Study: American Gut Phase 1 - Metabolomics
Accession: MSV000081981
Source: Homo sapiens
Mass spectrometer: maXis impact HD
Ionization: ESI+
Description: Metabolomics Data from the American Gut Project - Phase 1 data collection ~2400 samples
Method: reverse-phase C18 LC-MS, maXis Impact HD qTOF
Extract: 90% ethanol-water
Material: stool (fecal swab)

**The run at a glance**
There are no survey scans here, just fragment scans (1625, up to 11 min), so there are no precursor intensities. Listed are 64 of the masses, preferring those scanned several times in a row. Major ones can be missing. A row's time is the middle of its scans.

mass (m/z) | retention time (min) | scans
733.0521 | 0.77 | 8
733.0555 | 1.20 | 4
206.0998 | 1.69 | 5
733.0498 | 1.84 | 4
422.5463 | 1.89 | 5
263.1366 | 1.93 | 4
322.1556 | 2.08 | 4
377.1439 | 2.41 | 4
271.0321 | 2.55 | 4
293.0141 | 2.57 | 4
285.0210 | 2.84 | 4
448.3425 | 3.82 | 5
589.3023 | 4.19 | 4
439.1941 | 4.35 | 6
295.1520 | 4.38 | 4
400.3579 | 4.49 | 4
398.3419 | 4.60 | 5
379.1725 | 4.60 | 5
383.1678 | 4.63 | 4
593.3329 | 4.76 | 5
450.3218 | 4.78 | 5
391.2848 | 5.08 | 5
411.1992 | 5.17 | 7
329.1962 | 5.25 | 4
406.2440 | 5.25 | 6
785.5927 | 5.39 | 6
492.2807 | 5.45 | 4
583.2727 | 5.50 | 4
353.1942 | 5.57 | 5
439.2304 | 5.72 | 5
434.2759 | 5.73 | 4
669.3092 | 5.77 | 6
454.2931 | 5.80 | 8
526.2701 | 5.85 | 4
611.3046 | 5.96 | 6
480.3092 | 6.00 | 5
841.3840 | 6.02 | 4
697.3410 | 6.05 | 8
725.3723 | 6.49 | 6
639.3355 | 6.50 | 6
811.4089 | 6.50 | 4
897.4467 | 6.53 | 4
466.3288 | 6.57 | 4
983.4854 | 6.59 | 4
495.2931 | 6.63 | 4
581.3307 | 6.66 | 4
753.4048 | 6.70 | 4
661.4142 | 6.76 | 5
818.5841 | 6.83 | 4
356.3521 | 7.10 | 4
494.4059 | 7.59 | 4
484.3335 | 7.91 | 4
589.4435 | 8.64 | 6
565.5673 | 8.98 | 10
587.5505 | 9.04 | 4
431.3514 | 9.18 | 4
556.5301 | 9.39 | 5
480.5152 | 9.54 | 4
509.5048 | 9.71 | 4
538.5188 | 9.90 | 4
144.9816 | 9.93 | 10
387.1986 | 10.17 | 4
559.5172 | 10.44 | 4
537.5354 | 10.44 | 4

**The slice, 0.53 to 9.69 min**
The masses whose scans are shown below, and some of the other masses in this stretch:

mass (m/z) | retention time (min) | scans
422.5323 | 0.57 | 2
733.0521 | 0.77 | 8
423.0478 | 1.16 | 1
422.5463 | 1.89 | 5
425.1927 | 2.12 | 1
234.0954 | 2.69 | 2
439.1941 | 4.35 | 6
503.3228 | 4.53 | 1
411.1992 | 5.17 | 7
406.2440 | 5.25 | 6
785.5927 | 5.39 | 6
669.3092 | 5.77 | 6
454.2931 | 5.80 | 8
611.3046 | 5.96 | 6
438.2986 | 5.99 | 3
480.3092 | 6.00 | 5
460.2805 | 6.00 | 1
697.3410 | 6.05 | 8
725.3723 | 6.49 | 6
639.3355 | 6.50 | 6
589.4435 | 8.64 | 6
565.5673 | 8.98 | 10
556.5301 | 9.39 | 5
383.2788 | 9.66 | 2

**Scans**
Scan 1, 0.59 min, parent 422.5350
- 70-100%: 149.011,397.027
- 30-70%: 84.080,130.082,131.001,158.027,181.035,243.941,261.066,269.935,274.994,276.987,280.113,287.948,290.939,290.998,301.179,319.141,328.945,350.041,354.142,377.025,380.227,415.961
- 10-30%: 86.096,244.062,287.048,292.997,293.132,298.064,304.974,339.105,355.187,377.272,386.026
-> By mass alone: 86.096 C5H12N+, 84.080 C5H10N+. Commonly read as 86.096 (leucine or isoleucine immonium), 84.080 (lysine or pipecolate immonium), though other structures fit. No confident formula. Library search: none.

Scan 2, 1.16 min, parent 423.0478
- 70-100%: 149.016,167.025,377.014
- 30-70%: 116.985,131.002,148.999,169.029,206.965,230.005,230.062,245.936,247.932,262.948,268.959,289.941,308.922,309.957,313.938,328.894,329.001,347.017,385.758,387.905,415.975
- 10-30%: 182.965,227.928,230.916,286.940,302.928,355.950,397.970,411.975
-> Reads as inorganic or metal-containing ion. (p = 0.65)

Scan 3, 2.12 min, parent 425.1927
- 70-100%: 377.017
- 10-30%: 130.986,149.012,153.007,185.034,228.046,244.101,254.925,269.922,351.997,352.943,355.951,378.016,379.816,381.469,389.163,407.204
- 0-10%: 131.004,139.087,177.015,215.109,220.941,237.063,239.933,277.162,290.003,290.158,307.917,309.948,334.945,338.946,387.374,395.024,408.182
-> Best ion formula, uncertain: C20H29N2O8+. This scan alone may not settle the call. Some main peaks are unassigned, so the spectrum may be mixed.

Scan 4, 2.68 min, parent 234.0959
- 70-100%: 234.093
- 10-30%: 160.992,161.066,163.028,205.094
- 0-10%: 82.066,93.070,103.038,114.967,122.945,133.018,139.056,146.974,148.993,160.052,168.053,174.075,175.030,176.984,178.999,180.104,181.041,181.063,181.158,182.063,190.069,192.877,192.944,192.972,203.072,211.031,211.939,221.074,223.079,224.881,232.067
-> Neutral losses: C2H4O2 to 174.075. By mass alone: 93.070 C7H9+. No confident formula. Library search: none.

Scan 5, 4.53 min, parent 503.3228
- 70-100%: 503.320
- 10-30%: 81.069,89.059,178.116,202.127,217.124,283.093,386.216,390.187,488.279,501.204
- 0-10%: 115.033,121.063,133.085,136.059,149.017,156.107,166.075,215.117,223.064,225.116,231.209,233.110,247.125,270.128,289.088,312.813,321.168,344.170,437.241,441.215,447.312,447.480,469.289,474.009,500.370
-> By mass alone: 89.059 C4H9O2+, 81.069 C6H9+. Commonly read as 89.059 (polyethylene glycol unit), though other structures fit. No confident formula. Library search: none.

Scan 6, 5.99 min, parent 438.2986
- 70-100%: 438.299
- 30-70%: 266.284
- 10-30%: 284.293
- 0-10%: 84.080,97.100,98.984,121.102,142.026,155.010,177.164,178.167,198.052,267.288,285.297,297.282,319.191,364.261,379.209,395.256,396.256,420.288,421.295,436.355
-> [M+H]+ of C21H44NO6P. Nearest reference: LPE O-16:1; the fit is partial.
Peak formulas, by exact mass: 438.299 C21H45NO6P+ (precursor); 420.288 C21H43NO5P+ loss of H2O; 364.261 C18H39NO4P+ loss of C3H6O2; 266.284 C18H36N+; 198.052 C5H13NO5P+; 155.010 C3H8O5P+; 142.026 C2H9NO4P+; 98.984 H4O4P+; 97.100 C7H13+; 84.080 C5H10N+

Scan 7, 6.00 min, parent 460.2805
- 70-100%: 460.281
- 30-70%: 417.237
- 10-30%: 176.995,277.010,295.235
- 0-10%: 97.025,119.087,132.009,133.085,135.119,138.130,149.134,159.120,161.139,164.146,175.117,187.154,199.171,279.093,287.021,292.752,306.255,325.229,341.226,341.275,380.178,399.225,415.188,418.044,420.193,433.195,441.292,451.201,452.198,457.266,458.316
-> Comes out with scan 6, and the two masses fit one molecule, C21H44NO6P, as [M+H]+ there and [M+Na]+ here. So this ion is probably C21H44NNaO6P+.

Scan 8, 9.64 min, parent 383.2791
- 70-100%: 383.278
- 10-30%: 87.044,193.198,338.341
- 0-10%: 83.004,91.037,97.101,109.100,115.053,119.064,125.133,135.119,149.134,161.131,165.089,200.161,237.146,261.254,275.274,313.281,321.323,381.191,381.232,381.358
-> Best ion formula, uncertain: C22H39O5+.

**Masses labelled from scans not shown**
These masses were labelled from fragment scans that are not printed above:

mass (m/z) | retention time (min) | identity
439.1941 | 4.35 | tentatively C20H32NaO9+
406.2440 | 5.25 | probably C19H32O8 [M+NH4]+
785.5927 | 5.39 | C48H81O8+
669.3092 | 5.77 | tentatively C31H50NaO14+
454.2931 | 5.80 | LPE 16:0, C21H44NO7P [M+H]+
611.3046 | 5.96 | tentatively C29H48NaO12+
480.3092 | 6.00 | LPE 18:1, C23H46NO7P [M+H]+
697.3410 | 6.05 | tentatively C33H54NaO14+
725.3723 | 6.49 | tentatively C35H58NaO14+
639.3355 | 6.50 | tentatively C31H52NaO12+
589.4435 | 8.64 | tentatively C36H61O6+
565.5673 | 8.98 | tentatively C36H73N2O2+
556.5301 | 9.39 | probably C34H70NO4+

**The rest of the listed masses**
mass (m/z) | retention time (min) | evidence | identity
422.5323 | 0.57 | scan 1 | unassigned
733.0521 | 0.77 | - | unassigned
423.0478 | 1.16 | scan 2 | probably an inorganic or metal-containing ion
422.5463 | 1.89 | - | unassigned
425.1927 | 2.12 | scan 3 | tentatively C20H29N2O8+ (the spectrum may be mixed)
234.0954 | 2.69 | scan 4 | unassigned
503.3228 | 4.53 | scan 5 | unassigned
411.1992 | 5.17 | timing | probably [M+Na]+ of the molecule that gives 406.2440 (C19H32O8)
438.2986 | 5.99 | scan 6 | tentatively LPE O-16:1 or an isomer, C21H44NO6P [M+H]+
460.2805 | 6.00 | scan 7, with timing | probably [M+Na]+ of the molecule that gives 438.2986 (tentatively LPE O-16:1 or an isomer)
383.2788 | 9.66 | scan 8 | tentatively C22H39O5+

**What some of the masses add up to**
- At 5.25 min, 2 masses probably come from one molecule, C19H32O8: 406.2440 [M+NH4]+ and 411.1992 [M+Na]+.
- At 5.99 min, 2 masses probably come from one molecule, tentatively LPE O-16:1 or an isomer (C21H44NO6P): 438.2986 [M+H]+ and 460.2805 [M+Na]+.